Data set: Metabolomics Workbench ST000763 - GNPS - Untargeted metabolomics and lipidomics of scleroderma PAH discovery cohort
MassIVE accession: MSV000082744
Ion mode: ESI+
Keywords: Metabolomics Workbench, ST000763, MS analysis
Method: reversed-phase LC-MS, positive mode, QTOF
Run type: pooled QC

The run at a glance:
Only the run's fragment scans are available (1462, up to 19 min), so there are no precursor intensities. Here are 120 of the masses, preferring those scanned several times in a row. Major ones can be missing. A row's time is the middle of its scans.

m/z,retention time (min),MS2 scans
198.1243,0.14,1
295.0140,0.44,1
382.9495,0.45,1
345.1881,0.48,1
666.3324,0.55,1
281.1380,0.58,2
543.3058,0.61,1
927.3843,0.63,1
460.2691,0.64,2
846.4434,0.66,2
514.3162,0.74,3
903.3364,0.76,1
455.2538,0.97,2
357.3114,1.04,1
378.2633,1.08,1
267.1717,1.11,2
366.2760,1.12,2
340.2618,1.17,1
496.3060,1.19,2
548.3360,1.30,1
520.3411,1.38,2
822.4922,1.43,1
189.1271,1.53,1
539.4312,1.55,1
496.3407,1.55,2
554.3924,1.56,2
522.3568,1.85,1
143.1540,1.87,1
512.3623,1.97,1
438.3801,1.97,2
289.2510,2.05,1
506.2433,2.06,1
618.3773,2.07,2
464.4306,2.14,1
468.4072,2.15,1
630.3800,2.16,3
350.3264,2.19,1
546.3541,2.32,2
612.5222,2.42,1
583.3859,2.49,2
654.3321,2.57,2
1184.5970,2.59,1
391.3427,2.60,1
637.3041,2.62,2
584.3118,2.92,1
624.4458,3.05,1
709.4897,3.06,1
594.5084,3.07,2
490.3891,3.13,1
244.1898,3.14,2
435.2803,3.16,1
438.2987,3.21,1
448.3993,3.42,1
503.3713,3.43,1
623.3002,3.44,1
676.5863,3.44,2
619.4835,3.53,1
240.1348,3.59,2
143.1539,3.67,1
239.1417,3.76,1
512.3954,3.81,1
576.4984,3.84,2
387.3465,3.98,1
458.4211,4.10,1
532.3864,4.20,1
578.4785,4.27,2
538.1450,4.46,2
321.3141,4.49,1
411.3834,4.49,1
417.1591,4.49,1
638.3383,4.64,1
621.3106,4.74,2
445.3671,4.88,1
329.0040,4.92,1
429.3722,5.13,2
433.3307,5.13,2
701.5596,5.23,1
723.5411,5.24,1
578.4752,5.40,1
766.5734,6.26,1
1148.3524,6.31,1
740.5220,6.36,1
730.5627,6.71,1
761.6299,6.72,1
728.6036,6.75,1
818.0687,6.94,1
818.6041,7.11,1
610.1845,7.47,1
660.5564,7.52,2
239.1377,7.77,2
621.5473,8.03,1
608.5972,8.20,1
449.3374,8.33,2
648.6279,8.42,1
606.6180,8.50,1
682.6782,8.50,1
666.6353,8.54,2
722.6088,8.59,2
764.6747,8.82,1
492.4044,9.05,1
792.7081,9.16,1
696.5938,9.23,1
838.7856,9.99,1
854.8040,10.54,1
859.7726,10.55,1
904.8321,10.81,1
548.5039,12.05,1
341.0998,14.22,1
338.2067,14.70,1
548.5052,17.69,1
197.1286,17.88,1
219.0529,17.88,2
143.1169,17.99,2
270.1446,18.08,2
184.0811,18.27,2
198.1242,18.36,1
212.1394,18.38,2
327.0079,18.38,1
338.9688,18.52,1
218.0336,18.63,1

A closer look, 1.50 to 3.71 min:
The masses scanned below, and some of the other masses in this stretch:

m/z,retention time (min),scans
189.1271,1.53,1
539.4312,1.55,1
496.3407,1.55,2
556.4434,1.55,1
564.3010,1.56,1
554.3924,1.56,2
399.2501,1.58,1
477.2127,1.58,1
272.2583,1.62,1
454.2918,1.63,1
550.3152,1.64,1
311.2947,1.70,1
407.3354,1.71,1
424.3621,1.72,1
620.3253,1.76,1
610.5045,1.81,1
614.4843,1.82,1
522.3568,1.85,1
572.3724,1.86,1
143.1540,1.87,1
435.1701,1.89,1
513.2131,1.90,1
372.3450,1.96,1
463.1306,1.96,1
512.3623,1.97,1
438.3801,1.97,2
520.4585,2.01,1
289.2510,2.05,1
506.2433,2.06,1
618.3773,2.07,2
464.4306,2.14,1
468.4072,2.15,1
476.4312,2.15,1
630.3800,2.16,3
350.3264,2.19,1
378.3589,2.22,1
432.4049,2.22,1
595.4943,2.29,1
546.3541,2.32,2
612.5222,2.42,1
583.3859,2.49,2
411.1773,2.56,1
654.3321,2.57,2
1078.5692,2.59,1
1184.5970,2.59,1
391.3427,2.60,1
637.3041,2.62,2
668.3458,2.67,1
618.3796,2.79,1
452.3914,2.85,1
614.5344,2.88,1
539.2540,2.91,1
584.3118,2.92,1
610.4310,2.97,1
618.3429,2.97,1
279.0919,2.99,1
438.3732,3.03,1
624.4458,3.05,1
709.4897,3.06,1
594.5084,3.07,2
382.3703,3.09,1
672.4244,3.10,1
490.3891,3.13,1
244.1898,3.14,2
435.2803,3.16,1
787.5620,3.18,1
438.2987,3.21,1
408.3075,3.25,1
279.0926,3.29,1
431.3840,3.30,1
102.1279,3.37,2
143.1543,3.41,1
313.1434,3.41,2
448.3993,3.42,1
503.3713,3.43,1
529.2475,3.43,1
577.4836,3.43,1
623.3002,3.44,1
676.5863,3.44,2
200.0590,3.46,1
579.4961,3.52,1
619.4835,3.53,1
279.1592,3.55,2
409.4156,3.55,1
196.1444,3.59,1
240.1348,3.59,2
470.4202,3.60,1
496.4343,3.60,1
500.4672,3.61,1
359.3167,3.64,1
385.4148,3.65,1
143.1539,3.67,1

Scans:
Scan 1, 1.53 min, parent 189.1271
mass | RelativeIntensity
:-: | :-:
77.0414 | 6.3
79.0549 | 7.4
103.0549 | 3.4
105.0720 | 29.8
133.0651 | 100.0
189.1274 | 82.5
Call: The ion is C13H17O+. Estimated probability 0.99.
Ranked candidates for C13H16O [M+H]+:
  1-(4-ethylphenyl)-3-methylbut-2-en-1-one, CCc1ccc(C(=O)C=C(C)C)cc1 (0.12)
  other (0.88)
Assigned peaks:
  79.0549 C6H7+
  133.0651 C9H9O+ (C4H8 lost)
  189.1274 C13H17O+ (precursor)

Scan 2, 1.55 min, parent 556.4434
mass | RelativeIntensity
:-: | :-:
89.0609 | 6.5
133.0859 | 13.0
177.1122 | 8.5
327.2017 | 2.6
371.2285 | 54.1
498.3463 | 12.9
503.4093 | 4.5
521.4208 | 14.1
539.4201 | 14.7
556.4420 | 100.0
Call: Tentatively Octaethylene glycol monododecyl ether, CCCCCCCCCCCCOCCOCCOCCOCCOCCOCCOCCOCCO or a related isomer (C28H58O9, [M+NH4]+). Estimated probability 0.60.
Assigned peaks:
  133.0859 C6H13O3+
  177.1122 C8H17O4+
  327.2017 C14H31O8+
  371.2285 C16H35O9+
  556.4420 C28H62NO9+ (precursor)

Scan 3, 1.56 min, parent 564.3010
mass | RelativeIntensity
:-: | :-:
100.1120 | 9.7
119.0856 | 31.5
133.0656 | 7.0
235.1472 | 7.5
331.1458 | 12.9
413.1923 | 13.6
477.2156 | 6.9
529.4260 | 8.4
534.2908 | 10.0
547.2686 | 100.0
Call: Losses from the precursor: CH2O to 534.2908. Fragments with one fitting formula: 119.0856 C9H11+, 100.1120 C6H14N+.

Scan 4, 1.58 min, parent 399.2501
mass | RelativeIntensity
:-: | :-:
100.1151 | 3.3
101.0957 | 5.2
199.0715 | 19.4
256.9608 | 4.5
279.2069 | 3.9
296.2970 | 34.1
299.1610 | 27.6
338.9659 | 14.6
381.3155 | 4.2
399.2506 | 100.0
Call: The ion is C18H40O7P+. A better scan would help confirm this.

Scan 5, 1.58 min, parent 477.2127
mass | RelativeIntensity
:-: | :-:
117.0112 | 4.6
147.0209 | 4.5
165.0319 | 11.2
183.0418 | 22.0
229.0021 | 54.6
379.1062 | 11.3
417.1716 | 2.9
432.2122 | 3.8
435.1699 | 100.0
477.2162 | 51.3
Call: Tentative composition C22H39O7P2+. Estimated probability 0.74.
Assigned peaks:
  147.0209 C5H8O3P+
  165.0319 C5H10O4P+
  229.0021 C5H11O6P2+
  379.1062 C15H25O7P2+ (C7H14 lost)
  435.1699 C19H33O7P2+ (C3H6 lost)
  477.2162 C22H39O7P2+ (precursor)

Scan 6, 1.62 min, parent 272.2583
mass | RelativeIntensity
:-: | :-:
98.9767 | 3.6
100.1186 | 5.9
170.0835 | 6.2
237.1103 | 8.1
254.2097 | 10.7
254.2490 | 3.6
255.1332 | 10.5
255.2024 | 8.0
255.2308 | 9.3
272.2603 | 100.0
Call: The ion is C16H34NO2+.

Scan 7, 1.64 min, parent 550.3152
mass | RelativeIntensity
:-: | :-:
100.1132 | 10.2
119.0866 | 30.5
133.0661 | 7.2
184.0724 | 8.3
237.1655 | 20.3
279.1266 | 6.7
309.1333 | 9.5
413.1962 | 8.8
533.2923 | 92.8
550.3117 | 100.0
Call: Losses from the precursor: NH3 to 533.2923. Fragments with one fitting formula: 119.0866 C9H11+, 100.1132 C6H14N+.

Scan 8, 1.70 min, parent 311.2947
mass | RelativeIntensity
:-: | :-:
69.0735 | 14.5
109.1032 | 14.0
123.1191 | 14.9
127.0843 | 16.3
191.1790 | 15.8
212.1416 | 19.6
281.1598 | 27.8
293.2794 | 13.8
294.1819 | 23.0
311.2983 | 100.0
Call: Not annotated.

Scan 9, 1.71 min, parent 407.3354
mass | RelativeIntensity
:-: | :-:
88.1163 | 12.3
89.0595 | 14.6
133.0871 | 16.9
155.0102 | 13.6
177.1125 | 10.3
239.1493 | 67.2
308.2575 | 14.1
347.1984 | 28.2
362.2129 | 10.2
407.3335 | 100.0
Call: Fragments with one fitting formula: 89.0595 C4H9O2+. Possible markers: 89.0595 (polyethylene glycol unit).

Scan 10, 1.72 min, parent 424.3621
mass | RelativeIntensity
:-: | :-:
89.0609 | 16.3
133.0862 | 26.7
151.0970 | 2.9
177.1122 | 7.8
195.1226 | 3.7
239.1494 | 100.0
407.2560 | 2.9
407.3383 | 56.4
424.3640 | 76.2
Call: [M+NH4]+ of C22H46O6; probably Laureth-5, CCCCCCCCCCCCOCCOCCOCCOCCOCCO or a near isomer. Estimated probability 0.78. Likely class: Organooxygen compounds.
Assigned peaks:
  239.1494 C10H23O6+
  407.3383 C22H47O6+ (NH3 lost)
  424.3640 C22H50NO6+ (precursor)

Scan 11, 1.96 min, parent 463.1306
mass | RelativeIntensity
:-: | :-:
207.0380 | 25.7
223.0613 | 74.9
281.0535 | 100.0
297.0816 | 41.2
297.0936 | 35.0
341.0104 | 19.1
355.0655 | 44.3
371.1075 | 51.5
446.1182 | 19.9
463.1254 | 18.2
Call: Reads as siloxane background ion. Estimated probability 0.95.

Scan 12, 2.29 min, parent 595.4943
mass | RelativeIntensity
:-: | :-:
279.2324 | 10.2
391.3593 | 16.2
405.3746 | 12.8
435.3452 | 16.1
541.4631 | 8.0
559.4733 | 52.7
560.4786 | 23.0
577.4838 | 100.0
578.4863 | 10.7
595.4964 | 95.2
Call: The ion is C36H67O6+. Estimated probability 0.95.
Assigned peaks:
  279.2324 C18H31O2+
  391.3593 C26H47O2+
  405.3746 C27H49O2+
  435.3452 C27H47O4+
  541.4631 C36H61O3+ (3 H2O lost)
  559.4733 C36H63O4+ (2 H2O lost)
  577.4838 C36H65O5+ (H2O lost)
  595.4964 C36H67O6+ (precursor)

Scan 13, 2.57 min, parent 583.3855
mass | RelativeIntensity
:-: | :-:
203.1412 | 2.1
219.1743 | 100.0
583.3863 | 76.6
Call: Tentative composition C33H51N4O5+. Estimated probability 0.57.
Ranked candidates for C33H47N3O5 [M+NH4]+:
  CC(C)(C)c1cc(Cn2c(=O)[nH]c(=O)n(Cc3cc(C(C)(C)C)c(O)c(C(C)(C)C)c3)c2=O)cc(C(C)(C)C)c1O (0.46)
  other (0.54)
Assigned peaks:
  219.1743 C15H23O+
  583.3863 C33H51N4O5+ (precursor)

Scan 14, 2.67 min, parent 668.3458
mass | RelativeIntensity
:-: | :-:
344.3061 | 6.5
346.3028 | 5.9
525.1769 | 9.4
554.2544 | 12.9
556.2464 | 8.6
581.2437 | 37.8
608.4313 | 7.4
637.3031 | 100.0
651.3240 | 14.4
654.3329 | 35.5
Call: Formula only (level 4): C36H42FN9O3, [M+H]+.
Assigned peaks:
  525.1769 C27H22FN8O3+
  556.2464 C30H31FN7O3+
  581.2437 C31H30FN8O3+ (C5H13N lost)
  637.3031 C35H38FN8O3+ (CH5N lost)
  651.3240 C36H40FN8O3+ (NH3 lost)
  654.3329 C35H41FN9O3+ (CH2 lost)

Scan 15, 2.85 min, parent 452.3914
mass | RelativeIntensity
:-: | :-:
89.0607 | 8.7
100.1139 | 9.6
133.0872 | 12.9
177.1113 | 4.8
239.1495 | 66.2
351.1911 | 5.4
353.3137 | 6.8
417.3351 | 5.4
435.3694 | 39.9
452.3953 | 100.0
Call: Likely formula C24H50O6 ([M+NH4]+, ion C24H54NO6+). A better scan would help confirm this. Estimated probability 0.90.
Ranked candidates for C24H50O6 [M+NH4]+:
  CCCCCCCCCCCCCCOCCOCCOCCOCCOCCO (0.41)
  CCCCCCCCCCCCC(C)OCCOCCOCCOCCOCCO (in silico) (0.05)
  other (0.54)
Assigned peaks:
  239.1495 C10H23O6+
  435.3694 C24H51O6+ (NH3 lost)
  452.3953 C24H54NO6+ (precursor)

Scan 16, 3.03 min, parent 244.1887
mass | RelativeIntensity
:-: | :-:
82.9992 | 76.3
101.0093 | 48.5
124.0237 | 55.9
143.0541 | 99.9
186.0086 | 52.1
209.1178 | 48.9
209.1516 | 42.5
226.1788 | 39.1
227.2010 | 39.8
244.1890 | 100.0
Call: Losses from the precursor: H2O to 226.1788, H2O + NH3 to 209.1516.

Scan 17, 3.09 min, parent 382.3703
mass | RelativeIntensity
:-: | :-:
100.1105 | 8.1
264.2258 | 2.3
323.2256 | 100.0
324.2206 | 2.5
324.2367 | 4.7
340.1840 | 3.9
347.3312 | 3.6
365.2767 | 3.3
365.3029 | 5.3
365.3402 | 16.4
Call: Tentative composition C24H48NO2+.

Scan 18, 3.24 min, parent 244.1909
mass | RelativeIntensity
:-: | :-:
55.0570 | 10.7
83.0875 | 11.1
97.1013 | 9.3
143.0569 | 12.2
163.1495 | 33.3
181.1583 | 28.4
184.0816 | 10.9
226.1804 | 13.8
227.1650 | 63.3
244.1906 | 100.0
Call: The ion is C13H26NO3+. Estimated probability 1.00.
Ranked candidates for C13H25NO3 [M+H]+:
  13-amino-13-oxotridecanoic acid, NC(=O)CCCCCCCCCCCC(=O)O (in silico) (0.11)
  other (0.89)
Assigned peaks:
  97.1013 C7H13+
  181.1583 C12H21O+ (CH5NO2 lost)
  226.1804 C13H24NO2+ (H2O lost)
  227.1650 C13H23O3+ (NH3 lost)
  244.1906 C13H26NO3+ (precursor)

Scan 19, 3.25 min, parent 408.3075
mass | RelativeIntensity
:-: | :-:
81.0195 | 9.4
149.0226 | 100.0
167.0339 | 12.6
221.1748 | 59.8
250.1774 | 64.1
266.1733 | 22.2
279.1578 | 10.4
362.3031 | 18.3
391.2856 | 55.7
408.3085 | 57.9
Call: Likely formula C24H38O4 ([M+NH4]+, ion C24H42NO4+). Estimated probability 0.84.
Assigned peaks:
  149.0226 C8H5O3+
  167.0339 C8H7O4+
  221.1748 C11H25O4+
  279.1578 C16H23O4+
  391.2856 C24H39O4+ (NH3 lost)
  408.3085 C24H42NO4+ (precursor)

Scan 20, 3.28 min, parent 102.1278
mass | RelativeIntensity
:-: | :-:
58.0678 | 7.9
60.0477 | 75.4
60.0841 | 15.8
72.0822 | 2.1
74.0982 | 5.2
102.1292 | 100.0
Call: Tentative composition C6H16N+.

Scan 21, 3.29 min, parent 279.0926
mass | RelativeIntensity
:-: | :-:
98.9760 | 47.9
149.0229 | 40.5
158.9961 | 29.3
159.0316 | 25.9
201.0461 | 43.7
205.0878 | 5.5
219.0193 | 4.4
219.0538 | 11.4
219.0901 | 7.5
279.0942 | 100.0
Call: The ion is C18H16OP+. Much of the strong signal is not assigned to this ion.

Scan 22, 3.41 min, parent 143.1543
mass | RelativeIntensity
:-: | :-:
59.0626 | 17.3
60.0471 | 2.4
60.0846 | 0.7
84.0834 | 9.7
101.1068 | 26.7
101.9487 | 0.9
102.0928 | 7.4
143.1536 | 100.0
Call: Likely formula C8H18N2 ([M+H]+, ion C8H19N2+).

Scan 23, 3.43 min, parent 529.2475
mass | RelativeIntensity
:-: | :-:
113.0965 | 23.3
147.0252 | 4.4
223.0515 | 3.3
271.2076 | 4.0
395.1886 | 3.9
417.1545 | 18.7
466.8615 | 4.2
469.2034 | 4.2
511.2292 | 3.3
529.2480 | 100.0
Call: C32H34FN2O4+ fits the precursor's mass; [M+H]+ of C32H33FN2O4. Structure not assigned.
Assigned peaks:
  113.0965 C7H13O+
  147.0252 C9H4FO+
  417.1545 C29H20FNO+•
  469.2034 C30H28FNO3+•
  529.2480 C32H34FN2O4+ (precursor)

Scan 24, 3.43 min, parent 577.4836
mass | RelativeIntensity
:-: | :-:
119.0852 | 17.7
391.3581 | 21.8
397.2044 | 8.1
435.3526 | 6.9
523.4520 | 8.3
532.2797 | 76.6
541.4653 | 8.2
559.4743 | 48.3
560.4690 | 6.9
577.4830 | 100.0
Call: Tentative composition C36H65O5+. A better scan would help confirm this. Estimated probability 0.78.
Assigned peaks:
  119.0852 C9H11+
  391.3581 C26H47O2+
  523.4520 C36H59O2+ (3 H2O lost)
  541.4653 C36H61O3+ (2 H2O lost)
  559.4743 C36H63O4+ (H2O lost)
  577.4830 C36H65O5+ (precursor)

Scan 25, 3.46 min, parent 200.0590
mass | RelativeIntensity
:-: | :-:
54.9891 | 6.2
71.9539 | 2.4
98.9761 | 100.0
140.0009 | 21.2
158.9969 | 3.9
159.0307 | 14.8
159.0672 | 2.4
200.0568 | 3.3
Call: Likely calcium adduct ion: CaC7H14NO3+. Estimated probability 0.58.

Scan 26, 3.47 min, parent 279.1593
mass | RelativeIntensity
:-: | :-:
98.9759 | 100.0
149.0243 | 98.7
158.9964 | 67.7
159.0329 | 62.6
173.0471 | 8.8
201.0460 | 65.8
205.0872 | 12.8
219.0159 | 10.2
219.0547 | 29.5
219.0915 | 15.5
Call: Likely calcium adduct ion: CaC10H27N2O4+. May be an in-source fragment. Estimated probability 0.73.

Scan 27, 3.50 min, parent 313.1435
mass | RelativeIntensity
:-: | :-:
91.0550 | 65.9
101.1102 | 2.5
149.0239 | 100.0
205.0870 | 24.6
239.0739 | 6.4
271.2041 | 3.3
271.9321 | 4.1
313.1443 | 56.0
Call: [M+H]+ of C19H20O4; probably Benzyl butyl phthalate, CCCCOC(=O)c1ccccc1C(=O)OCc1ccccc1 or a near isomer. Estimated probability 0.81.
Ranked candidates for C19H20O4 [M+H]+:
  Benzyl butyl phthalate, CCCCOC(=O)c1ccccc1C(=O)OCc1ccccc1 (0.45)
  other (0.55)
Assigned peaks:
  91.0550 C7H7+
  149.0239 C8H5O3+
  205.0870 C12H13O3+
  313.1443 C19H21O4+ (precursor)

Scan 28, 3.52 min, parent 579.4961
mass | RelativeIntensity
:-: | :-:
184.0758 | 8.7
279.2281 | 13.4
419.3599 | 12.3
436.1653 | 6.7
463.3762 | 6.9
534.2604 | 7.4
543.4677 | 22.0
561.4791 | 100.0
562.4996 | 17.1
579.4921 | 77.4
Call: Tentative composition C36H67O5+. A better scan would help confirm this.

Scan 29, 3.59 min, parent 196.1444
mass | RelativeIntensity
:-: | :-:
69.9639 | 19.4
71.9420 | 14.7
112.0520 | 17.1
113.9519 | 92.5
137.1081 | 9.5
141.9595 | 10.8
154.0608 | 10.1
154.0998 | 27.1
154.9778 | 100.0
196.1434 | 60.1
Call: Tentative composition C10H18N3O+. Another ion of the same compound would help confirm this. Much of the strong signal is not assigned to this ion.

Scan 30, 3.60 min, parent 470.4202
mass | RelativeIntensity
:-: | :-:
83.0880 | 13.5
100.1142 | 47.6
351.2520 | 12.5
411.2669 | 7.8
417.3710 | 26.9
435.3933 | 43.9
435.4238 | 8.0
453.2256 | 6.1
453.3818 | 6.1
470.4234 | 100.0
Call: Tentative composition C28H56NO4+. A better scan would help confirm this.

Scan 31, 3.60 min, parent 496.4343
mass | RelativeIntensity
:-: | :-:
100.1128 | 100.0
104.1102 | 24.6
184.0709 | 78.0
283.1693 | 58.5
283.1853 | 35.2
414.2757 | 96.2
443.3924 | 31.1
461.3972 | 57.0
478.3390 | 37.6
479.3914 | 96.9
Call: Losses from the precursor: H2O + NH3 to 461.3972. Fragments with one fitting formula: 100.1128 C6H14N+.

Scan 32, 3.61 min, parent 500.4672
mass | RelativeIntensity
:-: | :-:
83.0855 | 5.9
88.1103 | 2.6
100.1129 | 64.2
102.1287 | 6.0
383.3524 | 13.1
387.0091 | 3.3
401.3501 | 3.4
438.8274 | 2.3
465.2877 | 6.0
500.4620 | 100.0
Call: Tentative formulas, best first: C30H62NO4+, score 0.89. Under C30H62NO4+: fragment formulas: 383.3524 C24H47O3+, 102.1287 C6H16N+, 100.1129 C6H14N+, 83.0855 C6H11+.

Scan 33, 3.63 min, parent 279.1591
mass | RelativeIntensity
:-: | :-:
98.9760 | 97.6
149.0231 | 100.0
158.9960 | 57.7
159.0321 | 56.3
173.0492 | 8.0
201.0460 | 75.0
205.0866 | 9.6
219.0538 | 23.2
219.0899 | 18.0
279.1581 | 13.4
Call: Likely calcium adduct ion: CaC10H27N2O4+. Estimated probability 0.73.

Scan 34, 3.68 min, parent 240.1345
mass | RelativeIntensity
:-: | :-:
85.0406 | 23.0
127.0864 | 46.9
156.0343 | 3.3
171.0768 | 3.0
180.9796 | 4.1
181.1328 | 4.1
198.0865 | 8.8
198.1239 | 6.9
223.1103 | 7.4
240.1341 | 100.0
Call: Tentative composition C11H18N3O3+. Estimated probability 0.59.
Assigned peaks:
  85.0406 C3H5N2O+
  127.0864 C6H11N2O+
  171.0768 C7H11N2O3+ (C4H7N lost)
  181.1328 C10H17N2O+ (CHNO2 lost)
  198.0865 C8H12N3O3+ (C3H6 lost)
  198.1239 C9H16N3O2+ (C2H2O lost)
  240.1341 C11H18N3O3+ (precursor)

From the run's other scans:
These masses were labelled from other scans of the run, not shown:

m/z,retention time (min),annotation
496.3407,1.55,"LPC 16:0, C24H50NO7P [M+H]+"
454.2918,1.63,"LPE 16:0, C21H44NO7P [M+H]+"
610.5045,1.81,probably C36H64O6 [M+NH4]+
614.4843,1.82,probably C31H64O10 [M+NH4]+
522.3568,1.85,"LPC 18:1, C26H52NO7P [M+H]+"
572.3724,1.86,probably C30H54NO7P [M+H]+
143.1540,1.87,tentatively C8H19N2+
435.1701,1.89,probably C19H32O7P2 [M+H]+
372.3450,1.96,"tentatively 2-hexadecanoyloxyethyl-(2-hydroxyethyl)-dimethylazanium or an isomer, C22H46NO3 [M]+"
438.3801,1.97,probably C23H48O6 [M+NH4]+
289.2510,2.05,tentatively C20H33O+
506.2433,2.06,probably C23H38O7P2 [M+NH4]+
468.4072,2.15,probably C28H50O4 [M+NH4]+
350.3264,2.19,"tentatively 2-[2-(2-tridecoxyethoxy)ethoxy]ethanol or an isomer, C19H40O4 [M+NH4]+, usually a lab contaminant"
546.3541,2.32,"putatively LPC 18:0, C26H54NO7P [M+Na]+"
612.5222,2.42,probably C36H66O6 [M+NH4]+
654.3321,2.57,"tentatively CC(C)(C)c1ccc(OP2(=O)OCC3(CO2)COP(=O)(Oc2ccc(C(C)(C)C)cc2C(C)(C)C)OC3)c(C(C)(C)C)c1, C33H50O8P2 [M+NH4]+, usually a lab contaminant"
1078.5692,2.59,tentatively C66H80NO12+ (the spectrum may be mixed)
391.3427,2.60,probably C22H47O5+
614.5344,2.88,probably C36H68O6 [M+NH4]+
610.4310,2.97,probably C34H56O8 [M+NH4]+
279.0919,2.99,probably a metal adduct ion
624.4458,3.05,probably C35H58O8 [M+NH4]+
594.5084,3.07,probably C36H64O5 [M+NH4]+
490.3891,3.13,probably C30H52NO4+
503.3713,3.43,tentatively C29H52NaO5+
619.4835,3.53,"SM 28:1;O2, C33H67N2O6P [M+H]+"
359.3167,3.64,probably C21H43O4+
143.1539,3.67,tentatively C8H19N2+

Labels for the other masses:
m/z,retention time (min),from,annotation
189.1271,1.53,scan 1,C13H17O+
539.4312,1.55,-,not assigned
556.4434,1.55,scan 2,"tentatively Octaethylene glycol monododecyl ether or an isomer, C28H58O9 [M+NH4]+, usually a lab contaminant"
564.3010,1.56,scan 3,not assigned
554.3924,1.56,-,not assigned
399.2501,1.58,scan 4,probably C18H40O7P+
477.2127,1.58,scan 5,tentatively C22H39O7P2+
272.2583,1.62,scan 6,probably C16H34NO2+
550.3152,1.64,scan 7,not assigned
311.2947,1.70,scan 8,not assigned
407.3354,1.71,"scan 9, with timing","probably [M+H]+ of the molecule that gives 424.3621 (likely Laureth-5 or an isomer), usually a lab contaminant"
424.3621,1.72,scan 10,"likely Laureth-5 or an isomer, C22H46O6 [M+NH4]+, usually a lab contaminant"
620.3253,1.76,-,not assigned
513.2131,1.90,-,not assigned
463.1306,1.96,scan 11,probably a siloxane background ion
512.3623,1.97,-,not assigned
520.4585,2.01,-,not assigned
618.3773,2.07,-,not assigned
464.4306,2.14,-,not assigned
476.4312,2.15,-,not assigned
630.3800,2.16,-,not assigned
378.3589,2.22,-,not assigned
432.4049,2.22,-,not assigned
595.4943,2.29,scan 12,C36H67O6+
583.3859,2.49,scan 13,tentatively C33H51N4O5+
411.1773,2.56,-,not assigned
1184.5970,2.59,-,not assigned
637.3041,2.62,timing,"probably [M+H]+ of the molecule that gives 654.3321 (C33H50O8P2), usually a lab contaminant"
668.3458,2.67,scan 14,probably C36H42FN9O3 [M+H]+
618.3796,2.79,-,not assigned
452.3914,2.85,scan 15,"probably C24H50O6 [M+NH4]+, in a PEG-type series, so probably a contaminant"
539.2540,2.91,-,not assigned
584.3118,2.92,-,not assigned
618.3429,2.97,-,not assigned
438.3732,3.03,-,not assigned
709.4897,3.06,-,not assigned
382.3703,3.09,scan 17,tentatively C24H48NO2+
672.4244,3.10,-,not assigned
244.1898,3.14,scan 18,C13H26NO3+
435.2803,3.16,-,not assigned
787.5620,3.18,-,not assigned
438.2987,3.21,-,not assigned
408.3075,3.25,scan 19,probably C24H38O4 [M+NH4]+
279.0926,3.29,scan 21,probably C18H16OP+ (the spectrum may be mixed)
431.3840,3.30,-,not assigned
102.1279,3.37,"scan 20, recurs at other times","tentatively C6H16N+ (perhaps background, or a peak's tail)"
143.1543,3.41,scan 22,probably C8H18N2 [M+H]+
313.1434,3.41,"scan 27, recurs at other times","likely Benzyl butyl phthalate or an isomer, C19H20O4 [M+H]+, usually a lab contaminant (perhaps background, or a peak's tail)"
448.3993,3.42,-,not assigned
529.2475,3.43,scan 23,probably C32H33FN2O4 [M+H]+
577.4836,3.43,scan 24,tentatively C36H65O5+
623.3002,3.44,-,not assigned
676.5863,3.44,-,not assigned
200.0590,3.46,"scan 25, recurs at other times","probably a calcium adduct ion (perhaps background, or a peak's tail)"
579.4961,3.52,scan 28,tentatively C36H67O5+
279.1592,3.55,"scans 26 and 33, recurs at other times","probably a calcium adduct ion (perhaps background, or a peak's tail)"
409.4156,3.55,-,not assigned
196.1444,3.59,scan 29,tentatively C10H18N3O+ (the spectrum may be mixed)
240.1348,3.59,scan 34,tentatively C11H18N3O3+
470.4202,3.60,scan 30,tentatively C28H56NO4+
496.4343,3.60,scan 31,not assigned
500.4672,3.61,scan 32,not assigned
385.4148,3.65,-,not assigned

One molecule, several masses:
- At 1.72 min, 2 masses probably come from one molecule, likely Laureth-5 or an isomer (C22H46O6), usually a lab contaminant: 424.3621 [M+NH4]+ and 407.3354 [M+H]+.
- At 2.57 min, 2 masses probably come from one molecule, tentatively CC(C)(C)c1ccc(OP2(=O)OCC3(CO2)COP(=O)(Oc2ccc(C(C)(C)C)cc2C(C)(C)C)OC3)c(C(C)(C)C)c1 (C33H50O8P2), usually a lab contaminant: 654.3321 [M+NH4]+ and 637.3041 [M+H]+.